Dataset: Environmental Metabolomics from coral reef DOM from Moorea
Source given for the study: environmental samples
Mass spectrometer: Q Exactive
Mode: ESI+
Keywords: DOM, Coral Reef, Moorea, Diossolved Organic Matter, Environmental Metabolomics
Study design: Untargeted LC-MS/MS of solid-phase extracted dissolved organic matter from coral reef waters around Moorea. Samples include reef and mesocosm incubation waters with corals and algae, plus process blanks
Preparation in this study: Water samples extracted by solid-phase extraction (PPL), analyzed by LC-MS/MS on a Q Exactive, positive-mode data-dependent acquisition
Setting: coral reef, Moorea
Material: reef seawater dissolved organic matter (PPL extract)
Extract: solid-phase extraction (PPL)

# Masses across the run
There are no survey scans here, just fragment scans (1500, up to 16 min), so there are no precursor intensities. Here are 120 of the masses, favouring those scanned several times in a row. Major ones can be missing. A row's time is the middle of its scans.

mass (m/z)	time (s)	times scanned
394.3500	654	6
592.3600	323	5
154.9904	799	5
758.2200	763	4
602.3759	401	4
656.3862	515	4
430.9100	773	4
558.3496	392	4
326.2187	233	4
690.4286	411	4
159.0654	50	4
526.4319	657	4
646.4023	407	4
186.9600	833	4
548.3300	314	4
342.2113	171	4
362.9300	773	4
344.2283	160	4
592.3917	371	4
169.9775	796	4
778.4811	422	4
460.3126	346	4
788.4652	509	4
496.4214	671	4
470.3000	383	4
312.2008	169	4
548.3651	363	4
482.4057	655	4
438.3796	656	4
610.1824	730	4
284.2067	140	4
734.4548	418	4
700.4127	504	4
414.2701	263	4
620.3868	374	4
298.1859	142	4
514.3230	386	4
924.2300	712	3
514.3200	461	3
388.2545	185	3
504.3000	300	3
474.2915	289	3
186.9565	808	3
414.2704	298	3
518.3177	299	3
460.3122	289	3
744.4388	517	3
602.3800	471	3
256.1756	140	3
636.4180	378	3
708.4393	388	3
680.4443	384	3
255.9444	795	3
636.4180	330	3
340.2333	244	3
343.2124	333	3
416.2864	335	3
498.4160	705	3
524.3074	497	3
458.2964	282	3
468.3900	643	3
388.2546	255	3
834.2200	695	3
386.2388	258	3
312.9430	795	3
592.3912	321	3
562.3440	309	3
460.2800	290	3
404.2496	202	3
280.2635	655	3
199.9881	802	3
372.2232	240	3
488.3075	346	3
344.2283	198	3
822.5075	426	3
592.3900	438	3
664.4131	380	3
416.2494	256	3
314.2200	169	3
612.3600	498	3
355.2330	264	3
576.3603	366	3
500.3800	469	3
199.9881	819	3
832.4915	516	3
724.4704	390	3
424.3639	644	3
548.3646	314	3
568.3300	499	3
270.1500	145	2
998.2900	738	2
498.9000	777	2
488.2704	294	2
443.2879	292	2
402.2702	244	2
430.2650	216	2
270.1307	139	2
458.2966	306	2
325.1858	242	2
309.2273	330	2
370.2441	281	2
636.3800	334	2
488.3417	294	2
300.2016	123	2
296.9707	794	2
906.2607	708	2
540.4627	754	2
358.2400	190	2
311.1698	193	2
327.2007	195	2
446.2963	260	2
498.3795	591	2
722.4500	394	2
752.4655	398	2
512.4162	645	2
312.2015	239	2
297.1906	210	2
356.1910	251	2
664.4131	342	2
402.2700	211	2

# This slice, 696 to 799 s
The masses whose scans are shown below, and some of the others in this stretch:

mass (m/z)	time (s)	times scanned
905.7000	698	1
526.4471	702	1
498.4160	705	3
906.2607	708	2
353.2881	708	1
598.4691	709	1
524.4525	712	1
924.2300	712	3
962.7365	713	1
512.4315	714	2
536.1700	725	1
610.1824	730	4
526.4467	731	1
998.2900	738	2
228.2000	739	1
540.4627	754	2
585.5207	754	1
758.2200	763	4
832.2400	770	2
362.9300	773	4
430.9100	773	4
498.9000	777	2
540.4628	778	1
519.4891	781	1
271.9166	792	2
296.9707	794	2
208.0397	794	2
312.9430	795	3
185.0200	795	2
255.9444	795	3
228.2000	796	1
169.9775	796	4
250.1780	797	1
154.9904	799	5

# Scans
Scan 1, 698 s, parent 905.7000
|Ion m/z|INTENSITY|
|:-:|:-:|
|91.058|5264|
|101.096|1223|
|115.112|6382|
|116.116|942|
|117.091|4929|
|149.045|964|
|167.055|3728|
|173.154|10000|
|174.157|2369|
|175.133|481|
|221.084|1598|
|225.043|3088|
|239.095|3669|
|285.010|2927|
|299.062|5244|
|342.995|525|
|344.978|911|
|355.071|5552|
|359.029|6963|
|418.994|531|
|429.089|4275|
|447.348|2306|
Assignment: Low-mass fragments fit 173.154 C10H21O2+, 117.091 C6H13O2+, 115.112 C7H15O+, 101.096 C6H13O+.

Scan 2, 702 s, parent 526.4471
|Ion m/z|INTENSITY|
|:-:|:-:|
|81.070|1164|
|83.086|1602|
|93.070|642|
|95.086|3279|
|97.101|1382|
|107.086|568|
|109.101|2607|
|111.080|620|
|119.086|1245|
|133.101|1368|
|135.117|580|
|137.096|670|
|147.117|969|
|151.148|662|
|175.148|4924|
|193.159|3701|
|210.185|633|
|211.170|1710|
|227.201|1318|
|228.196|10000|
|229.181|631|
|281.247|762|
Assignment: Ion formula probably C31H60NO5+. Confidence 0.89. Class: Carboxylic acids and derivatives. This scan alone may not settle the call.
Peak formulas, by exact mass:
281.247 C18H33O2+
229.181 C13H25O3+
228.196 C13H26NO2+
227.201 C14H27O2+
211.170 C13H23O2+
210.185 C13H24NO+
193.159 C13H21O+
175.148 C13H19+
151.148 C11H19+
147.117 C11H15+
137.096 C9H13O+
135.117 C10H15+
119.086 C9H11+
111.080 C7H11O+
109.101 C8H13+
107.086 C8H11+
97.101 C7H13+
95.086 C7H11+
93.070 C7H9+
83.086 C6H11+
81.070 C6H9+

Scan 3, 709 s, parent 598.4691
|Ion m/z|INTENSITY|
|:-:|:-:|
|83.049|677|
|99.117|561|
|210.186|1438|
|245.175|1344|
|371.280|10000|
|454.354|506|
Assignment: Ion C34H64NO7+, likely [M+NH4]+ of C34H60O7; structure open. This scan alone may not settle the call. Confidence 0.84.
Peak formulas, by exact mass:
454.354 C26H48NO5+
371.280 C21H39O5+
245.175 C13H25O4+
210.186 C13H24NO+
99.117 C7H15+
83.049 C5H7O+

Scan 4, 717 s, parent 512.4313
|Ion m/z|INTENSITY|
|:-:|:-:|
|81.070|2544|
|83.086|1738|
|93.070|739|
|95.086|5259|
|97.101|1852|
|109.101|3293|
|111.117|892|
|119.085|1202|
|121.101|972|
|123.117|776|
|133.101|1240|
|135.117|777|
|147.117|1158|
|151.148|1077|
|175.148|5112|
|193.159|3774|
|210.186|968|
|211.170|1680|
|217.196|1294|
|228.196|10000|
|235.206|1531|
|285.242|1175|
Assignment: Ion formula probably C30H58NO5+. Confidence 0.88.
Peak formulas, by exact mass:
285.242 C17H33O3+
235.206 C16H27O+
228.196 C13H26NO2+
211.170 C13H23O2+
210.186 C13H24NO+
193.159 C13H21O+
175.148 C13H19+
151.148 C11H19+
147.117 C11H15+
135.117 C10H15+
123.117 C9H15+
121.101 C9H13+
119.085 C9H11+
111.117 C8H15+
109.101 C8H13+
97.101 C7H13+
95.086 C7H11+
93.070 C7H9+
83.086 C6H11+
81.070 C6H9+

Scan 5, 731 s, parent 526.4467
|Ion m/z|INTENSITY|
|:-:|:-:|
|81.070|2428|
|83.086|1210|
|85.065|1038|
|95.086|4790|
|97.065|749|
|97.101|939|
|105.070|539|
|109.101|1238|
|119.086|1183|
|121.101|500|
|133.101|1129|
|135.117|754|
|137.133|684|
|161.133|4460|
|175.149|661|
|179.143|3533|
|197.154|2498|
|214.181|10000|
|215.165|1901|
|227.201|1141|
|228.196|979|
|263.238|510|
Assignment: Composition C31H60NO5+; not identified further. Confidence 0.97.
Peak formulas, by exact mass:
263.238 C18H31O+
228.196 C13H26NO2+
227.201 C14H27O2+
215.165 C12H23O3+
214.181 C12H24NO2+
197.154 C12H21O2+
179.143 C12H19O+
175.149 C13H19+
161.133 C12H17+
137.133 C10H17+
135.117 C10H15+
121.101 C9H13+
119.086 C9H11+
109.101 C8H13+
105.070 C8H9+
97.101 C7H13+
97.065 C6H9O+
95.086 C7H11+
85.065 C5H9O+
83.086 C6H11+
81.070 C6H9+

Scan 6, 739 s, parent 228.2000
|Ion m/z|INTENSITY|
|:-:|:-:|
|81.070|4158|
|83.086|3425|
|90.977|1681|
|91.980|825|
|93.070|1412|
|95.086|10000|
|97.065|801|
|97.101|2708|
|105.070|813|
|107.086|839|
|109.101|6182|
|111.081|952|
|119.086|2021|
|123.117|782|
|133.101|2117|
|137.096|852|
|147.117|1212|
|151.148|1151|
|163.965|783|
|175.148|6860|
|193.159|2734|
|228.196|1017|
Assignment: Not annotated.

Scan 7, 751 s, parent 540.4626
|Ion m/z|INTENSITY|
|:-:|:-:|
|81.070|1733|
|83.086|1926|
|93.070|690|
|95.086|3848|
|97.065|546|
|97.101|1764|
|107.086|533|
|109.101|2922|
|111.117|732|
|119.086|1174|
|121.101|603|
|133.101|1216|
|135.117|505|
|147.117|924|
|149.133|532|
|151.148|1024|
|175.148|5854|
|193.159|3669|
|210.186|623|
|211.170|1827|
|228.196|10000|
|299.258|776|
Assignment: Ion formula probably C32H62NO5+. Confidence 0.76.
Peak formulas, by exact mass:
299.258 C18H35O3+
228.196 C13H26NO2+
211.170 C13H23O2+
210.186 C13H24NO+
193.159 C13H21O+
175.148 C13H19+
151.148 C11H19+
149.133 C11H17+
147.117 C11H15+
135.117 C10H15+
121.101 C9H13+
119.086 C9H11+
111.117 C8H15+
109.101 C8H13+
107.086 C8H11+
97.101 C7H13+
97.065 C6H9O+
95.086 C7H11+
93.070 C7H9+
83.086 C6H11+
81.070 C6H9+

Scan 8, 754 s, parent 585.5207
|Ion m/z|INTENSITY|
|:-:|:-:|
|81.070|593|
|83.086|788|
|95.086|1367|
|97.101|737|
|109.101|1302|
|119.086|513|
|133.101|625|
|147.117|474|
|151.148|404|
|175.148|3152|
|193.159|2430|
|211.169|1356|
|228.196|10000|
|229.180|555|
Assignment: Formula candidates: C34H69N2O5+, score 0.74. Under C34H69N2O5+: fragments: 229.180 C13H25O3+, 228.196 C13H26NO2+, 211.169 C13H23O2+, 193.159 C13H21O+, 175.148 C13H19+, 151.148 C11H19+, 147.117 C11H15+, 119.086 C9H11+, 109.101 C8H13+, 97.101 C7H13+, 95.086 C7H11+, 83.086 C6H11+, 81.070 C6H9+.

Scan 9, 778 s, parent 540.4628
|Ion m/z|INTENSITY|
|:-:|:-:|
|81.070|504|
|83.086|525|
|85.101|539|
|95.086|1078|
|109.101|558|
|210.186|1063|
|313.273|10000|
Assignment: Ion formula probably C32H62NO5+. Confidence 0.65.
Peak formulas, by exact mass:
313.273 C19H37O3+
210.186 C13H24NO+
109.101 C8H13+
95.086 C7H11+
85.101 C6H13+
83.086 C6H11+
81.070 C6H9+

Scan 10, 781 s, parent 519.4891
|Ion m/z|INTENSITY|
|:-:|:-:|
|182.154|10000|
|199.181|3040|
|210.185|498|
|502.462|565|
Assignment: Ion formula probably C33H63N2O2+. Confidence 0.54.
Peak formulas, by exact mass:
502.462 C33H60NO2+
210.185 C13H24NO+
199.181 C11H23N2O+
182.154 C11H20NO+

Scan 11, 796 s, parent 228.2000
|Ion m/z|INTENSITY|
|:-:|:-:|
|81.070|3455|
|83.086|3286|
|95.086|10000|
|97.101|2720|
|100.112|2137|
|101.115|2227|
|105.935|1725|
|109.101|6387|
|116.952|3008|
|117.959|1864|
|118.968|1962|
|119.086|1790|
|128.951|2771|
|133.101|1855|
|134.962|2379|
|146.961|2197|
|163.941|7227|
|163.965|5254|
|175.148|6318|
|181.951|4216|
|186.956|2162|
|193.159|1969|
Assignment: Unassigned.

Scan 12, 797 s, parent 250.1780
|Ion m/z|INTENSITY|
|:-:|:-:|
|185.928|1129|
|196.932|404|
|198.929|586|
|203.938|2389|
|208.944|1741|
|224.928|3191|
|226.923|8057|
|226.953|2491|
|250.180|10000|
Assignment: Composition C13H25NNaO2+; not identified further. This ion alone may not settle the call. Some main peaks are unassigned, so the spectrum may be mixed.

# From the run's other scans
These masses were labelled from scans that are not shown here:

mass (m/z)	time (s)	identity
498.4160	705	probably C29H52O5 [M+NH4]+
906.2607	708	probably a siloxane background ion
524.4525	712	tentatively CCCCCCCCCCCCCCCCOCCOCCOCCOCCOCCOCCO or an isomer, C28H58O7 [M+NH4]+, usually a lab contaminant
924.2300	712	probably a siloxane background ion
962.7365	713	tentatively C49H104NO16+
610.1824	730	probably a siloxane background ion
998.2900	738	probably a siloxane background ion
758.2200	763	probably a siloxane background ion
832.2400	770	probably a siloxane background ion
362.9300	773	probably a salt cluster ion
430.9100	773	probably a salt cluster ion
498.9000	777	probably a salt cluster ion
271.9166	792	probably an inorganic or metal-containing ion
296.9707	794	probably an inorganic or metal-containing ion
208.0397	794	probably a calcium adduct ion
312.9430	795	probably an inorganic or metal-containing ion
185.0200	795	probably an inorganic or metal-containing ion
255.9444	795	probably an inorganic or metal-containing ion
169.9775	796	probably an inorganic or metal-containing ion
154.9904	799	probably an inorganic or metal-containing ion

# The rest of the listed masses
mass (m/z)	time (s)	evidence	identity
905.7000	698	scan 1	unknown
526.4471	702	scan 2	tentatively C31H60NO5+
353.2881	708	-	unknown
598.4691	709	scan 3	probably C34H60O7 [M+NH4]+
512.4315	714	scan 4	tentatively C30H58NO5+
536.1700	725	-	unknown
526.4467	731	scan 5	C31H60NO5+
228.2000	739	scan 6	unknown
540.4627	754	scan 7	tentatively C32H62NO5+
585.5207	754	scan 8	unknown
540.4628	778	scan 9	tentatively C32H62NO5+
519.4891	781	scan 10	tentatively C33H63N2O2+
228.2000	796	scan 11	unknown
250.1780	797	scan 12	probably C13H25NNaO2+ (the spectrum may be mixed)